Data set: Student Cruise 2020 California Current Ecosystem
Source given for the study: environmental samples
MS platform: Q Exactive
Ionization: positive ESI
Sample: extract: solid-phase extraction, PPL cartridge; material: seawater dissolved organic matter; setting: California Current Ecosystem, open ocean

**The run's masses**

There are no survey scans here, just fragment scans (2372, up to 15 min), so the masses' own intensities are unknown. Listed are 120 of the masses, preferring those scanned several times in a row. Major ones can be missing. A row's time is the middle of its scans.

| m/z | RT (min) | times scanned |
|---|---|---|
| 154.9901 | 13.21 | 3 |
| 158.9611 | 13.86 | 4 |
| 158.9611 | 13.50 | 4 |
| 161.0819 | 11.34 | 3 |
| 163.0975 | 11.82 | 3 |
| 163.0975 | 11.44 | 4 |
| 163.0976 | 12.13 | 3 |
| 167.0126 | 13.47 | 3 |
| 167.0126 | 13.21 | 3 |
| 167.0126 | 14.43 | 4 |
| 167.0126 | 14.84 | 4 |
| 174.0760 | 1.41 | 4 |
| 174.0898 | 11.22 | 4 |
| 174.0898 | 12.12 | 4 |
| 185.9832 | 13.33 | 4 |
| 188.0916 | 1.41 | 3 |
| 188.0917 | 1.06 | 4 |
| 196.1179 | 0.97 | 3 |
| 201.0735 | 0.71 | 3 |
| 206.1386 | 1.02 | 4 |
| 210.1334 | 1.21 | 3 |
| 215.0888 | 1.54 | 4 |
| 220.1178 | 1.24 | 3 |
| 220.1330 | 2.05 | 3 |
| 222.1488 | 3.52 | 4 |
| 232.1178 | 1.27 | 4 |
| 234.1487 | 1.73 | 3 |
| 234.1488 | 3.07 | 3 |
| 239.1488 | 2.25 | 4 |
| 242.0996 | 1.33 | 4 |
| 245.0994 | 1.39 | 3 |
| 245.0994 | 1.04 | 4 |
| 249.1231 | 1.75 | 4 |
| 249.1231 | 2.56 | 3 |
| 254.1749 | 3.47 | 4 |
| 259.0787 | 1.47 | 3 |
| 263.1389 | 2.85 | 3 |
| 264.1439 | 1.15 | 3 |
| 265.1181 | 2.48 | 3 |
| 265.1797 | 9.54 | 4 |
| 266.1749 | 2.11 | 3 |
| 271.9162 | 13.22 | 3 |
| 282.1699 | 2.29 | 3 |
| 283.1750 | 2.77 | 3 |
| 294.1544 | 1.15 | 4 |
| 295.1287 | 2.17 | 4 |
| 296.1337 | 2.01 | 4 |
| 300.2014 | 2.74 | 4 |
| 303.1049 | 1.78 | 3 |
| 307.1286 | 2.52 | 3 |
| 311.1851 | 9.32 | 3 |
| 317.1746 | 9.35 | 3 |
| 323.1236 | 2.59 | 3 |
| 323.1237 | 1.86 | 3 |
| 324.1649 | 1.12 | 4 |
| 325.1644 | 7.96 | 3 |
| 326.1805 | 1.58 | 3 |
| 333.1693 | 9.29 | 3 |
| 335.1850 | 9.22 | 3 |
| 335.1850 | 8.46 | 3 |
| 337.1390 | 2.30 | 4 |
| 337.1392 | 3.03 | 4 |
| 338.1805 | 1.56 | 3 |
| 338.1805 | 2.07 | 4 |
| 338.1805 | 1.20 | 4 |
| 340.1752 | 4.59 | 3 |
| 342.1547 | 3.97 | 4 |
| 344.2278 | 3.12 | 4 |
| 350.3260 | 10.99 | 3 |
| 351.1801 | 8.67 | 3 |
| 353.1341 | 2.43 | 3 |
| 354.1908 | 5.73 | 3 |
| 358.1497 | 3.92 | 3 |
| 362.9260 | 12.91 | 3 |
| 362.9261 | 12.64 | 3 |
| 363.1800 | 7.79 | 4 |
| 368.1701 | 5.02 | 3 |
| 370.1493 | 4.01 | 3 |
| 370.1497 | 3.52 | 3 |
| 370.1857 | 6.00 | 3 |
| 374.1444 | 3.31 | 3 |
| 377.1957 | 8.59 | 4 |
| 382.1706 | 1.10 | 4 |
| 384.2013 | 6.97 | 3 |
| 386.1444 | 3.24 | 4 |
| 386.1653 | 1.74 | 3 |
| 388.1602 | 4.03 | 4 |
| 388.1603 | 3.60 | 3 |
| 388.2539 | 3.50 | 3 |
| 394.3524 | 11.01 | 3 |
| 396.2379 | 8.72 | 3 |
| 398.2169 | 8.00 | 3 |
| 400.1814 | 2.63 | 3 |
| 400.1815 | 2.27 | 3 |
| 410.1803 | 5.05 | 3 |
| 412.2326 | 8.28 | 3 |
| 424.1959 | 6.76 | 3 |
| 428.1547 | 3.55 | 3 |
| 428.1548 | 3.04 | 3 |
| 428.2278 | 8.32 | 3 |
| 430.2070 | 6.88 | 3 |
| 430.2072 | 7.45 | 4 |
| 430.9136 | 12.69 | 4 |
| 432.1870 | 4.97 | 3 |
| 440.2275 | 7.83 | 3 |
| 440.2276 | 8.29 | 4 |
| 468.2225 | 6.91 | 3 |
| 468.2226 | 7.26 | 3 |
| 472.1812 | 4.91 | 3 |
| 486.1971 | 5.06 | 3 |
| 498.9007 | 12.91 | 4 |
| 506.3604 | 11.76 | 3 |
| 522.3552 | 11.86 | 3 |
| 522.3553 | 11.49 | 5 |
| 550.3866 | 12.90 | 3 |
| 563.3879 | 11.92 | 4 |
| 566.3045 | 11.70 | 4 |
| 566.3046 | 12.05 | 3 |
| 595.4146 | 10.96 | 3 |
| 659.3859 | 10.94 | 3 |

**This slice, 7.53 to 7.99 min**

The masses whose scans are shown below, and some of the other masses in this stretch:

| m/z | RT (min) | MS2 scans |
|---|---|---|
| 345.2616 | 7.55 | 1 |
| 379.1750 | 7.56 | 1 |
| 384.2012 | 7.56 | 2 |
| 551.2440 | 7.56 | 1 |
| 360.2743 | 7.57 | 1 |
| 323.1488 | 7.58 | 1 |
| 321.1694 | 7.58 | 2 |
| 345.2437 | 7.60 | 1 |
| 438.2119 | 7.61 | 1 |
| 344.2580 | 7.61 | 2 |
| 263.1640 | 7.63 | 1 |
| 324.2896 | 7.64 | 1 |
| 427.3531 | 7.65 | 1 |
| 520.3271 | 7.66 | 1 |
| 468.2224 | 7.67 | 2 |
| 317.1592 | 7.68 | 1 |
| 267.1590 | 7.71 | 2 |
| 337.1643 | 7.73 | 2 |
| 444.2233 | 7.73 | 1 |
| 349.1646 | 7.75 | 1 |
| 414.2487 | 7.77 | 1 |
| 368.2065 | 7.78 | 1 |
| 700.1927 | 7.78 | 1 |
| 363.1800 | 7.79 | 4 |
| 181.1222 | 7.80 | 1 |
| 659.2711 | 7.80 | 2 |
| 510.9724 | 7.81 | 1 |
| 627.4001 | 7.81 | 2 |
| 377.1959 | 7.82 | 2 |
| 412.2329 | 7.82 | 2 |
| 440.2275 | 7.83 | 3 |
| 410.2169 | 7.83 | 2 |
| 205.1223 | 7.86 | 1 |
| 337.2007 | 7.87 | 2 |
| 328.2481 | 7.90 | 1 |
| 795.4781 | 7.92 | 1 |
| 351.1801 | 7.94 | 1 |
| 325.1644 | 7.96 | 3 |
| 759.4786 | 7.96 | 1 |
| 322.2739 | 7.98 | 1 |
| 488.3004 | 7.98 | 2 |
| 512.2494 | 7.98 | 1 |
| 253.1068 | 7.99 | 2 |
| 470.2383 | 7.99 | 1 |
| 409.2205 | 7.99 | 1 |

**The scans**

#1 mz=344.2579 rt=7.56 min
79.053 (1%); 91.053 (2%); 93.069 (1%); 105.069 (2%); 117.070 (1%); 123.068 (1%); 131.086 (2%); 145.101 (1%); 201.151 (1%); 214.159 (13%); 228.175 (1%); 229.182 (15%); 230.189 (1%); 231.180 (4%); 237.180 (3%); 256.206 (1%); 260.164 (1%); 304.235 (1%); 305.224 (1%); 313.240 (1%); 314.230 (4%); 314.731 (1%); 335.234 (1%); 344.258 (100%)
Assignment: Likely formula C22H33NO2 ([M+H]+, ion C22H34NO2+). A better scan would help confirm this. (p = 0.79).
Annotated peaks:
- 117.070: C9H9+
- 131.086: C10H11+
- 145.101: C11H13+
- 214.159: C15H20N+
- 228.175: C16H22N+
- 229.182: C16H23N+•
- 256.206: C18H26N+ loss of C4H8O2
- 260.164: C16H22NO2+ loss of C6H12
- 344.258: precursor

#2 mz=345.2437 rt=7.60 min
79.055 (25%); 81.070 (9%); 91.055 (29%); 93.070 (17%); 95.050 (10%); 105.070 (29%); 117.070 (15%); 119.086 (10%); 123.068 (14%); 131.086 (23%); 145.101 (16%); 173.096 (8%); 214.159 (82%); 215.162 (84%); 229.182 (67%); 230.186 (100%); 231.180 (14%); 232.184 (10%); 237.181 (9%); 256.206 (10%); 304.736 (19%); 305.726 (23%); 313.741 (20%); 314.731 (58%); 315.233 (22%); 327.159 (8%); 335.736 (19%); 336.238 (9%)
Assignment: By mass alone: 145.101 C11H13+, 131.086 C10H11+, 119.086 C9H11+, 117.070 C9H9+, 105.070 C8H9+, 95.050 C6H7O+, 93.070 C7H9+, 91.055 C7H7+, 81.070 C6H9+, 79.055 C6H7+. Often a marker: 91.055 (benzyl or tropylium); isomers are possible.

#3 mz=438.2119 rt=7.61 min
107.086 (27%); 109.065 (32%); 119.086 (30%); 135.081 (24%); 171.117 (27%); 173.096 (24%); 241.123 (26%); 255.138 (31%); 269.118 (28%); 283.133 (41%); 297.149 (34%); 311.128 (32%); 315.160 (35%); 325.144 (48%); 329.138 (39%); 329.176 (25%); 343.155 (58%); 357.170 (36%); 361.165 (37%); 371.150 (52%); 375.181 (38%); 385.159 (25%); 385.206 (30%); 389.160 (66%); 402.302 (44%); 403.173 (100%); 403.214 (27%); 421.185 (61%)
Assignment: Composition C22H32NO8+; not identified further. (p = 1.00). Likely class: Prenol lipids.
Annotated peaks:
- 107.086: C8H11+
- 109.065: C7H9O+
- 119.086: C9H11+
- 135.081: C9H11O+
- 171.117: C13H15+
- 173.096: C12H13O+
- 241.123: C16H17O2+
- 255.138: C17H19O2+
- 297.149: C19H21O3+
- 311.128: C19H19O4+
- 315.160: C19H23O4+
- 325.144: C20H21O4+
- 329.138: C19H21O5+
- 329.176: C20H25O4+
- 343.155: C20H23O5+
- 357.170: C21H25O5+
- 361.165: C20H25O6+ loss of C2H7NO2
- 371.150: C21H23O6+
- 375.181: C21H27O6+ loss of CH5NO2
- 389.160: C21H25O7+

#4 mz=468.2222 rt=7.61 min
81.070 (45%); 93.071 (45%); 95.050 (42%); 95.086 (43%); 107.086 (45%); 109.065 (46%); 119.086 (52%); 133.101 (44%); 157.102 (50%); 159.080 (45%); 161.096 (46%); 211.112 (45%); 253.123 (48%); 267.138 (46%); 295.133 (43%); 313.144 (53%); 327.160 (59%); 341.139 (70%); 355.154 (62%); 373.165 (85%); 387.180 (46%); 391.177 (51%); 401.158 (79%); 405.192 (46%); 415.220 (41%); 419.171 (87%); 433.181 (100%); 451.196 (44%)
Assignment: Composition C23H34NO9+; not identified further. (p = 1.00).
Annotated peaks:
- 81.070: C6H9+
- 93.071: C7H9+
- 95.050: C6H7O+
- 95.086: C7H11+
- 107.086: C8H11+
- 109.065: C7H9O+
- 119.086: C9H11+
- 133.101: C10H13+
- 157.102: C12H13+
- 159.080: C11H11O+
- 161.096: C11H13O+
- 211.112: C15H15O+
- 253.123: C17H17O2+
- 327.160: C20H23O4+
- 341.139: C20H21O5+
- 355.154: C21H23O5+
- 373.165: C21H25O6+
- 387.180: C22H27O6+
- 391.177: C21H27O7+ loss of C2H7NO2
- 405.192: C22H29O7+ loss of CH5NO2
- 415.220: C20H33NO8+•
- 419.171: C22H27O8+

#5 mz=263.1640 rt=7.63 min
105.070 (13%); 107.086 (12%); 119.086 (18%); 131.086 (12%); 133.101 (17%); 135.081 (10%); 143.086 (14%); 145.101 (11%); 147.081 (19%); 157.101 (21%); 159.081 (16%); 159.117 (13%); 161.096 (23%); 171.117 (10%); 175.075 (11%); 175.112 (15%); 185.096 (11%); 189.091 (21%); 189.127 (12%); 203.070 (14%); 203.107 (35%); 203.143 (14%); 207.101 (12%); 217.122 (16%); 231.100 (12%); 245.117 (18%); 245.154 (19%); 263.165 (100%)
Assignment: Composition C16H23O3+; not identified further. (p = 1.00).
Annotated peaks:
- 105.070: C8H9+
- 107.086: C8H11+
- 119.086: C9H11+
- 131.086: C10H11+
- 133.101: C10H13+
- 135.081: C9H11O+
- 143.086: C11H11+
- 145.101: C11H13+
- 147.081: C10H11O+
- 157.101: C12H13+
- 159.081: C11H11O+
- 159.117: C12H15+
- 161.096: C11H13O+
- 171.117: C13H15+ loss of C3H8O3
- 175.075: C11H11O2+ loss of C5H12O
- 175.112: C12H15O+ loss of C4H8O2
- 185.096: C13H13O+
- 189.091: C12H13O2+ loss of C4H10O
- 189.127: C13H17O+ loss of C3H6O2
- 203.107: C13H15O2+ loss of C3H8O
- 203.143: C14H19O+ loss of C2H4O2
- 207.101: C12H15O3+ loss of C4H8
- 217.122: C14H17O2+ loss of C2H6O
- 245.154: C16H21O2+ loss of H2O
- 263.165: precursor

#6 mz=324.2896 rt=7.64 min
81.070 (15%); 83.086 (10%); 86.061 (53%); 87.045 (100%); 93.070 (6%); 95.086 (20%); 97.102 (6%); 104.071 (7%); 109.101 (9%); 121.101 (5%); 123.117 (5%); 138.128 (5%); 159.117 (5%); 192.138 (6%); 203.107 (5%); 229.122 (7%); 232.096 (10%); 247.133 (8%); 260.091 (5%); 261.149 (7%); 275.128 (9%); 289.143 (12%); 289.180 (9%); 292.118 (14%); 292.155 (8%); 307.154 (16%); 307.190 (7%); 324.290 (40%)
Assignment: Ion formula probably C20H38NO2+. (p = 0.89).
Annotated peaks:
- 81.070: C6H9+
- 83.086: C6H11+
- 87.045: C4H7O2+
- 93.070: C7H9+
- 95.086: C7H11+
- 97.102: C7H13+
- 109.101: C8H13+
- 121.101: C9H13+
- 123.117: C9H15+
- 159.117: C12H15+
- 324.290: precursor

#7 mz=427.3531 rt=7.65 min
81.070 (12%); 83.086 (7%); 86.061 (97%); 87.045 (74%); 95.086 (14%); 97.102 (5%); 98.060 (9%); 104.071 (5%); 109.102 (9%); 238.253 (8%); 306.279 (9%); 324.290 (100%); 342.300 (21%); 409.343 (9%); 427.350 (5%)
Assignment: Likely formula C24H46N2O4 ([M+H]+, ion C24H47N2O4+). (p = 0.84).
Annotated peaks:
- 81.070: C6H9+
- 83.086: C6H11+
- 86.061: C4H8NO+
- 87.045: C4H7O2+
- 95.086: C7H11+
- 97.102: C7H13+
- 98.060: C5H8NO+
- 104.071: C4H10NO2+
- 109.102: C8H13+
- 238.253: C16H32N+
- 306.279: C20H36NO+
- 324.290: C20H38NO2+
- 342.300: C20H40NO3+ loss of C4H7NO
- 409.343: C24H45N2O3+ loss of H2O
- 427.350: precursor

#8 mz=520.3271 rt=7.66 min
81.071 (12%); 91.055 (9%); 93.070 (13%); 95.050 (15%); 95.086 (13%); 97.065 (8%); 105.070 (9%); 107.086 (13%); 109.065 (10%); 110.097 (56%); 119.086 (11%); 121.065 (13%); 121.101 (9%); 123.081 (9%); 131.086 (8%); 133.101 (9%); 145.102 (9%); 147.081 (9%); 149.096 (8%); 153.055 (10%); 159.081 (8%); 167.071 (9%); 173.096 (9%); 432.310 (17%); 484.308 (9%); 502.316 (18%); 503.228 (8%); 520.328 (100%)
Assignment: Composition C29H46NO7+; not identified further. A better scan would help confirm this. (p = 0.95).
Annotated peaks:
- 81.071: C6H9+
- 91.055: C7H7+
- 93.070: C7H9+
- 95.050: C6H7O+
- 95.086: C7H11+
- 97.065: C6H9O+
- 105.070: C8H9+
- 107.086: C8H11+
- 109.065: C7H9O+
- 110.097: C7H12N+
- 119.086: C9H11+
- 121.065: C8H9O+
- 121.101: C9H13+
- 123.081: C8H11O+
- 131.086: C10H11+
- 133.101: C10H13+
- 145.102: C11H13+
- 147.081: C10H11O+
- 149.096: C10H13O+
- 153.055: C8H9O3+
- 159.081: C11H11O+
- 167.071: C9H11O3+
- 173.096: C12H13O+
- 484.308: C29H42NO5+ loss of 2 H2O
- 502.316: C29H44NO6+ loss of H2O
- 520.328: precursor

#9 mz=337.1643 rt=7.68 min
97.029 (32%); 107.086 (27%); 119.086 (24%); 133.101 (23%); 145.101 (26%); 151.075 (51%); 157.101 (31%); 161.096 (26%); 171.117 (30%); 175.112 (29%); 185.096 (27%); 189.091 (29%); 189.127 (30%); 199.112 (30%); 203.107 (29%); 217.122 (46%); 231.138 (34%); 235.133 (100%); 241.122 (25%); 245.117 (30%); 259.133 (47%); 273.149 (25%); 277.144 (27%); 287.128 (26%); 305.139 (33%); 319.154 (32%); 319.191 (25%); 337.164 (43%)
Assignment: Composition C18H25O6+; not identified further. (p = 1.00).
Annotated peaks:
- 97.029: C5H5O2+
- 107.086: C8H11+
- 119.086: C9H11+
- 133.101: C10H13+
- 145.101: C11H13+
- 151.075: C9H11O2+
- 157.101: C12H13+
- 161.096: C11H13O+
- 171.117: C13H15+
- 175.112: C12H15O+
- 185.096: C13H13O+
- 189.091: C12H13O2+
- 189.127: C13H17O+
- 199.112: C14H15O+
- 203.107: C13H15O2+
- 217.122: C14H17O2+
- 235.133: C14H19O3+
- 241.122: C16H17O2+
- 245.117: C15H17O3+ loss of C3H8O3
- 259.133: C16H19O3+ loss of C2H6O3
- 273.149: C17H21O3+ loss of CH2O2 + H2O
- 277.144: C16H21O4+ loss of C2H4O2
- 287.128: C17H19O4+
- 305.139: C17H21O5+ loss of CH4O
- 319.154: C18H23O5+ loss of H2O
- 337.164: precursor

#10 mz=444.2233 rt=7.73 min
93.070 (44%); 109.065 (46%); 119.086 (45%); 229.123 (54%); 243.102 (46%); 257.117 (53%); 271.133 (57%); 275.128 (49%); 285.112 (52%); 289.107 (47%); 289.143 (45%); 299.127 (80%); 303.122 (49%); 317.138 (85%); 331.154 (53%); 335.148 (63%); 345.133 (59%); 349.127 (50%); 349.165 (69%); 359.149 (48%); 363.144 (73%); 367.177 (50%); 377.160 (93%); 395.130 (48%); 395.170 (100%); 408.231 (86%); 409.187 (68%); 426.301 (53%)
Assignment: Likely formula C21H30O9 ([M+NH4]+, ion C21H34NO9+). (p = 0.94).
Annotated peaks:
- 93.070: C7H9+
- 109.065: C7H9O+
- 119.086: C9H11+
- 229.123: C15H17O2+
- 243.102: C15H15O3+
- 317.138: C18H21O5+
- 331.154: C19H23O5+
- 345.133: C19H21O6+
- 349.165: C19H25O6+
- 363.144: C19H23O7+
- 367.177: C19H27O7+ loss of C2H7NO2
- 377.160: C20H25O7+
- 395.170: C20H27O8+
- 409.187: C21H29O8+ loss of H2O + NH3

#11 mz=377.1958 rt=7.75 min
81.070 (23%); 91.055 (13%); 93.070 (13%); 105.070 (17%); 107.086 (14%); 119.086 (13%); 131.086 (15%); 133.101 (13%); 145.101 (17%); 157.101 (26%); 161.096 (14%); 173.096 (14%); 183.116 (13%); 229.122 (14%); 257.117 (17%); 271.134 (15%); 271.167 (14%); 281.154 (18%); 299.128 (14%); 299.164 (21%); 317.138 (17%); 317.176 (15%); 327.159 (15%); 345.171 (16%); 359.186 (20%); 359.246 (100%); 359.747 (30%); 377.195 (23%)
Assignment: Likely formula C21H28O6 ([M+H]+, ion C21H29O6+). (p = 0.84).
Annotated peaks:
- 81.070: C6H9+
- 91.055: C7H7+
- 93.070: C7H9+
- 105.070: C8H9+
- 107.086: C8H11+
- 119.086: C9H11+
- 131.086: C10H11+
- 133.101: C10H13+
- 145.101: C11H13+
- 157.101: C12H13+
- 161.096: C11H13O+
- 173.096: C12H13O+
- 183.116: C14H15+
- 229.122: C15H17O2+
- 257.117: C16H17O3+
- 271.134: C17H19O3+
- 281.154: C19H21O2+
- 299.128: C18H19O4+
- 299.164: C19H23O3+ loss of C2H6O3
- 317.138: C18H21O5+ loss of C3H8O
- 317.176: C19H25O4+ loss of C2H4O2
- 327.159: C20H23O4+
- 345.171: C20H25O5+ loss of CH4O
- 359.186: C21H27O5+ loss of H2O
- 377.195: precursor

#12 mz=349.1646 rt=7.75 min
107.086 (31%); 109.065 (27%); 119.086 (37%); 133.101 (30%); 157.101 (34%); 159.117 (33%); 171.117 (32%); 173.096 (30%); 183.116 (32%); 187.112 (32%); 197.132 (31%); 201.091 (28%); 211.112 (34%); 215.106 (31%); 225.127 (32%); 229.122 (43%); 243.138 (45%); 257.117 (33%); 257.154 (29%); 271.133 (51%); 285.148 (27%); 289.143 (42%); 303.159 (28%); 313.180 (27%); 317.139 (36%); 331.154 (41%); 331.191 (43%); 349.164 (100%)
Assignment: Composition C19H25O6+; not identified further. (p = 1.00).
Annotated peaks:
- 107.086: C8H11+
- 109.065: C7H9O+
- 119.086: C9H11+
- 133.101: C10H13+
- 157.101: C12H13+
- 159.117: C12H15+
- 171.117: C13H15+
- 173.096: C12H13O+
- 187.112: C13H15O+
- 197.132: C15H17+
- 201.091: C13H13O2+
- 211.112: C15H15O+
- 243.138: C16H19O2+
- 257.154: C17H21O2+ loss of C2H4O4
- 271.133: C17H19O3+ loss of C2H6O3
- 285.148: C18H21O3+ loss of CH2O2 + H2O
- 289.143: C17H21O4+ loss of C2H4O2
- 303.159: C18H23O4+ loss of CH2O2
- 317.139: C18H21O5+ loss of CH4O
- 331.154: C19H23O5+ loss of H2O
- 349.164: precursor

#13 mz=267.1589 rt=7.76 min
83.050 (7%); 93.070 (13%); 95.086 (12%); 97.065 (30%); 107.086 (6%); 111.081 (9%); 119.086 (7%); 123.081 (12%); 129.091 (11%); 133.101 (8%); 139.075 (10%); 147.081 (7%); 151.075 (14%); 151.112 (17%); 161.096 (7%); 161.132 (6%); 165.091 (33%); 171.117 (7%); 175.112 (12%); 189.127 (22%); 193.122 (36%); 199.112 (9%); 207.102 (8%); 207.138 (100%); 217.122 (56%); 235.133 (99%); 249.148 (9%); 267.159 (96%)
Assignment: Level 3: related to the [M+H]+ ion of Methyl jasmonate, CCC=CCC1C(=O)CCC1CC(=O)OC, with +C2H2O (+42.0106 Da). Ion C15H23O4+, neutral C15H22O4. Suggests an acetyl group added. Treat the relationship as a lead only.
Annotated peaks:
- 83.050: C5H7O+
- 93.070: C7H9+
- 95.086: C7H11+
- 97.065: C6H9O+
- 107.086: C8H11+
- 111.081: C7H11O+
- 119.086: C9H11+
- 123.081: C8H11O+
- 133.101: C10H13+
- 139.075: C8H11O2+
- 147.081: C10H11O+
- 151.075: C9H11O2+
- 151.112: C10H15O+
- 161.096: C11H13O+
- 161.132: C12H17+
- 165.091: C10H13O2+
- 175.112: C12H15O+ loss of C3H8O3
- 189.127: C13H17O+ loss of C2H6O3
- 193.122: C12H17O2+ loss of C3H6O2
- 207.102: C12H15O3+ loss of C3H8O
- 207.138: C13H19O2+ loss of C2H4O2
- 217.122: C14H17O2+
- 235.133: C14H19O3+ loss of CH4O
- 267.159: precursor

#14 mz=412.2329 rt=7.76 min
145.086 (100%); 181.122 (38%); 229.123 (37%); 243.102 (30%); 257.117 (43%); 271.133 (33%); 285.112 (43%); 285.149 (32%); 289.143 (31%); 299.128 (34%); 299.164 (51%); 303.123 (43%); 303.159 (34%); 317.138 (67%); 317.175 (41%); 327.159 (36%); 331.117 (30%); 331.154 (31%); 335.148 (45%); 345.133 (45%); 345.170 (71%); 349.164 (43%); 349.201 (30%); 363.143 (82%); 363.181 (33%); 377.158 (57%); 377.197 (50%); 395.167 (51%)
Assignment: Likely formula C21H30O7 ([M+NH4]+, ion C21H34NO7+). (p = 0.96).
Annotated peaks:
- 145.086: C7H13O3+
- 181.122: C11H17O2+
- 285.149: C18H21O3+
- 299.128: C18H19O4+
- 299.164: C19H23O3+
- 303.159: C18H23O4+
- 317.138: C18H21O5+
- 317.175: C19H25O4+
- 327.159: C20H23O4+
- 331.154: C19H23O5+
- 345.170: C20H25O5+
- 349.201: C20H29O5+ loss of CH5NO2
- 363.181: C20H27O6+
- 377.197: C21H29O6+ loss of H2O + NH3

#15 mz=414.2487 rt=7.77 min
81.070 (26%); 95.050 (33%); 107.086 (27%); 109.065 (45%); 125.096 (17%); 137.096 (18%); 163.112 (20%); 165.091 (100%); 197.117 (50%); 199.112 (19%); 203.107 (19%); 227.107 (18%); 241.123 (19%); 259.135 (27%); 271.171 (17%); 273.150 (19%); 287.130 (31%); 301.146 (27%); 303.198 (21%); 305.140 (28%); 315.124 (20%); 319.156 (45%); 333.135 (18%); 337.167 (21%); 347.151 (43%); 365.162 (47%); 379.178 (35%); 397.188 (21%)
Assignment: Likely formula C21H32O7 ([M+NH4]+, ion C21H36NO7+).

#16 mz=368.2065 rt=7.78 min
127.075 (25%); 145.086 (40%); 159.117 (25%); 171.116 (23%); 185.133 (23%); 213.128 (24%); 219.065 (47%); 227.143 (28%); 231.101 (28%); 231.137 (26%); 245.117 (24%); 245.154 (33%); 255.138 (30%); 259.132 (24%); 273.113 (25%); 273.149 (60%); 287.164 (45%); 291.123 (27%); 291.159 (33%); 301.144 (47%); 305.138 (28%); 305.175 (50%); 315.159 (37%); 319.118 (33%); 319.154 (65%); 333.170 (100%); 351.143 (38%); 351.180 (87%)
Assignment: Likely formula C19H26O6 ([M+NH4]+, ion C19H30NO6+). (p = 0.97).
Annotated peaks:
- 127.075: C7H11O2+
- 145.086: C7H13O3+
- 159.117: C12H15+
- 171.116: C13H15+
- 185.133: C14H17+
- 227.143: C16H19O+
- 245.154: C16H21O2+
- 255.138: C17H19O2+
- 273.113: C16H17O4+
- 273.149: C17H21O3+
- 287.164: C18H23O3+
- 291.123: C16H19O5+
- 291.159: C17H23O4+ loss of C2H7NO2
- 301.144: C18H21O4+
- 305.138: C17H21O5+
- 305.175: C18H25O4+ loss of CH5NO2
- 315.159: C19H23O4+ loss of 2 H2O + NH3
- 319.154: C18H23O5+
- 333.170: C19H25O5+ loss of H2O + NH3
- 351.180: C19H27O6+ loss of NH3

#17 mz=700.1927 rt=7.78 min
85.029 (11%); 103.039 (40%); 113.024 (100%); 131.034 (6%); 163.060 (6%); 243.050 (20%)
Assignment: Likely formula C26H34O21 ([M+NH4]+, ion C26H38NO21+). (p = 0.89). Likely class: Carboxylic acids and derivatives.
Annotated peaks:
- 85.029: C4H5O2+
- 103.039: C4H7O3+
- 113.024: C5H5O3+
- 131.034: C5H7O4+
- 163.060: C6H11O5+
- 243.050: C10H11O7+

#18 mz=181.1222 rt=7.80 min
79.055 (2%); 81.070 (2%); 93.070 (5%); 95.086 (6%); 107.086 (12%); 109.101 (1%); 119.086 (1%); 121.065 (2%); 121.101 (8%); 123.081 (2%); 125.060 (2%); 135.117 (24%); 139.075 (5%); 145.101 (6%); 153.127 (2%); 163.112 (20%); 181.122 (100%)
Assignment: Neutral formula C11H16O2 ([M+H]+); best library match Dihydroactinidiolide, SMILES CC1(C)CCCC2(C)OC(=O)C=C12. No standard was run, so an isomer is possible.
Annotated peaks:
- 79.055: C6H7+
- 81.070: C6H9+
- 93.070: C7H9+ loss of C4H8O2
- 95.086: C7H11+ loss of C4H6O2
- 107.086: C8H11+ loss of C3H6O2
- 109.101: C8H13+ loss of C3H4O2
- 119.086: C9H11+ loss of C2H6O2
- 121.065: C8H9O+ loss of C3H8O
- 121.101: C9H13+ loss of C2H4O2
- 123.081: C8H11O+ loss of C3H6O
- 125.060: C7H9O2+ loss of C4H8
- 135.117: C10H15+ loss of CH2O2
- 139.075: C8H11O2+ loss of C3H6
- 145.101: C11H13+ loss of 2 H2O
- 153.127: C10H17O+ loss of CO
- 163.112: C11H15O+ loss of H2O
- 181.122: precursor

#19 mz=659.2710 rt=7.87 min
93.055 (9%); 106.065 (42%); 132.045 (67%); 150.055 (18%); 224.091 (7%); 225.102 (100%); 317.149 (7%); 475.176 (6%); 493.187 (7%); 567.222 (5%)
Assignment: Likely formula C35H38N4O9 ([M+H]+, ion C35H39N4O9+). (p = 0.89). Likely class: Benzene and substituted derivatives.
Annotated peaks:
- 93.055: C3H9O3+
- 106.065: C7H8N+
- 132.045: C8H6NO+
- 150.055: C8H8NO2+
- 225.102: C14H13N2O+
- 317.149: C17H21N2O4+
- 475.176: C28H27O7+
Chance of each structure for C35H38N4O9 [M+H]+:
- O=C(Nc1ccc(Cc2ccc(NC(=O)OCC(O)CO)cc2)cc1)Nc1ccc(Cc2ccc(NC(=O)OCC(O)CO)cc2)cc1 (in silico) (20%)
- something else (80%)

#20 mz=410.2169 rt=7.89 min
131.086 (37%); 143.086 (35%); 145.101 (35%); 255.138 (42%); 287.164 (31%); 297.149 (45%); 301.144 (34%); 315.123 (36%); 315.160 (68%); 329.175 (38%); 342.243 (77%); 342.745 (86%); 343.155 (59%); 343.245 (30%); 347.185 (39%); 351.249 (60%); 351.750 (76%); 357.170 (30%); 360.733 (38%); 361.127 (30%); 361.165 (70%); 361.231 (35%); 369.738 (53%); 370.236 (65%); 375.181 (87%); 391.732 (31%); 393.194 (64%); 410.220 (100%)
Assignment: Likely formula C21H28O7 ([M+NH4]+, ion C21H32NO7+). (p = 0.90).
Annotated peaks:
- 131.086: C10H11+
- 143.086: C11H11+
- 145.101: C11H13+
- 287.164: C18H23O3+
- 297.149: C19H21O3+
- 301.144: C18H21O4+
- 315.123: C18H19O5+
- 315.160: C19H23O4+
- 329.175: C20H25O4+
- 343.155: C20H23O5+
- 347.185: C20H27O5+ loss of CH5NO2
- 357.170: C21H25O5+ loss of 2 H2O + NH3
- 361.165: C20H25O6+
- 375.181: C21H27O6+ loss of H2O + NH3
- 410.220: precursor

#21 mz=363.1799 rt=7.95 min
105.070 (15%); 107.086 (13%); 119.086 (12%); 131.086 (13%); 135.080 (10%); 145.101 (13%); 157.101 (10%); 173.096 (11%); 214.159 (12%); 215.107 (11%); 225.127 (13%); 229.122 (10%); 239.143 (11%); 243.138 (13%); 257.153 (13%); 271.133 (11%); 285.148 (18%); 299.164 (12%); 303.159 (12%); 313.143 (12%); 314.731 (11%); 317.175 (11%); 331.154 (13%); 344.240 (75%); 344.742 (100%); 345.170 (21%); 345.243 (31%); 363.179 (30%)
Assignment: Likely formula C20H26O6 ([M+H]+, ion C20H27O6+). (p = 0.92).
Annotated peaks:
- 105.070: C8H9+
- 107.086: C8H11+
- 119.086: C9H11+
- 131.086: C10H11+
- 135.080: C9H11O+
- 145.101: C11H13+
- 157.101: C12H13+
- 173.096: C12H13O+
- 215.107: C14H15O2+
- 225.127: C16H17O+
- 239.143: C17H19O+
- 243.138: C16H19O2+
- 271.133: C17H19O3+ loss of C3H8O3
- 285.148: C18H21O3+ loss of C2H6O3
- 299.164: C19H23O3+ loss of CH2O2 + H2O
- 303.159: C18H23O4+ loss of C2H4O2
- 313.143: C19H21O4+
- 317.175: C19H25O4+ loss of CH2O2
- 331.154: C19H23O5+ loss of CH4O
- 345.170: C20H25O5+ loss of H2O
- 363.179: precursor

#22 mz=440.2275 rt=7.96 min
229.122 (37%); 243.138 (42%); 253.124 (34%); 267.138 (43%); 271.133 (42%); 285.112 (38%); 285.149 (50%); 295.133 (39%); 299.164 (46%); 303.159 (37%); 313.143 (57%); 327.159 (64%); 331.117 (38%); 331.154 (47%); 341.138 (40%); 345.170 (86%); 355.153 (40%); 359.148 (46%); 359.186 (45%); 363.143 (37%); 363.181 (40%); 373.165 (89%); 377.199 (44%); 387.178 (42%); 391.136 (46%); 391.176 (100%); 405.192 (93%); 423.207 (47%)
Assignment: Likely formula C22H30O8 ([M+NH4]+, ion C22H34NO8+). (p = 0.97).
Annotated peaks:
- 229.122: C15H17O2+
- 243.138: C16H19O2+
- 295.133: C19H19O3+
- 299.164: C19H23O3+
- 303.159: C18H23O4+
- 313.143: C19H21O4+
- 327.159: C20H23O4+
- 331.154: C19H23O5+
- 341.138: C20H21O5+
- 345.170: C20H25O5+
- 359.186: C21H27O5+
- 363.181: C20H27O6+ loss of C2H7NO2
- 373.165: C21H25O6+
- 391.176: C21H27O7+
- 405.192: C22H29O7+ loss of H2O + NH3

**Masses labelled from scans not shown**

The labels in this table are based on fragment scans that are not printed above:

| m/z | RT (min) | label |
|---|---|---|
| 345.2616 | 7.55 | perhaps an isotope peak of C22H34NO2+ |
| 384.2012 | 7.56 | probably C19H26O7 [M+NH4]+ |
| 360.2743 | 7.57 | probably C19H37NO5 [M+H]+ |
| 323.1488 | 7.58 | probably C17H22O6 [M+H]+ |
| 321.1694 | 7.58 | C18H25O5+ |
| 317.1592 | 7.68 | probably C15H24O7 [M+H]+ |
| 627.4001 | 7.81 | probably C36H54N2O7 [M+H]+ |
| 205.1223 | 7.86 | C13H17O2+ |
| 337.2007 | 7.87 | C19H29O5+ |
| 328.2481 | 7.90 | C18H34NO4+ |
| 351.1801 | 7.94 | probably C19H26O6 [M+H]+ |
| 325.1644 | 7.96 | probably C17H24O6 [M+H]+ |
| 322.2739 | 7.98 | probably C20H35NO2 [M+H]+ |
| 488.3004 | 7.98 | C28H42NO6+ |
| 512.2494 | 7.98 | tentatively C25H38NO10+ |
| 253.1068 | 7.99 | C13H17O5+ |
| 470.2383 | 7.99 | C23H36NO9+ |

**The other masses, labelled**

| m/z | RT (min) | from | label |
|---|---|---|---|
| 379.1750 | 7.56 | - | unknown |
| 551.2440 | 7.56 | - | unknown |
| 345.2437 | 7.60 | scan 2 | unknown |
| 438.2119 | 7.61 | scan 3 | C22H32NO8+ |
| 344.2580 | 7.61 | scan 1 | probably C22H33NO2 [M+H]+ |
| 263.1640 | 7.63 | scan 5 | C16H23O3+ |
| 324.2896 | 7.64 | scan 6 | tentatively C20H38NO2+ |
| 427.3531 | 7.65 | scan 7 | probably C24H46N2O4 [M+H]+ |
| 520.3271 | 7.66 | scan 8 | probably C29H46NO7+ |
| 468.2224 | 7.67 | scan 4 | C23H34NO9+ |
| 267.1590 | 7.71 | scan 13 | probably C15H22O4 [M+H]+ |
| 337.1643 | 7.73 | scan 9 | C18H25O6+ |
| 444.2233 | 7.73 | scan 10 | probably C21H30O9 [M+NH4]+ |
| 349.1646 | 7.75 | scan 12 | C19H25O6+ |
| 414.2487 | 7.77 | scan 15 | probably C21H32O7 [M+NH4]+ |
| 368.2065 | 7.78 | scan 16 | probably C19H26O6 [M+NH4]+ |
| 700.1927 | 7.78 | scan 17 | probably C26H34O21 [M+NH4]+ |
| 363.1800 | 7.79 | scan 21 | probably C20H26O6 [M+H]+ |
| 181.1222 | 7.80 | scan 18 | putatively Dihydroactinidiolide, C11H16O2 [M+H]+ |
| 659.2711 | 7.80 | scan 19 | probably C35H38N4O9 [M+H]+ |
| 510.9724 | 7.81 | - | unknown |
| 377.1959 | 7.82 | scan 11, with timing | probably [M+H-H2O]+ of the molecule that gives 412.2329 (C21H30O7) |
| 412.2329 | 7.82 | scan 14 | probably C21H30O7 [M+NH4]+ |
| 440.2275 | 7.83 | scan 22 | probably C22H30O8 [M+NH4]+ |
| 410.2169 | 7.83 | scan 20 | probably C21H28O7 [M+NH4]+ |
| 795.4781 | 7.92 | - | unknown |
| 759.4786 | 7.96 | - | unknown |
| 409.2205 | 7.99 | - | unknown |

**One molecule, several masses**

- At 7.82 min, 2 masses probably come from one molecule, C21H30O7: 412.2329 [M+NH4]+ and 377.1959 [M+H-H2O]+.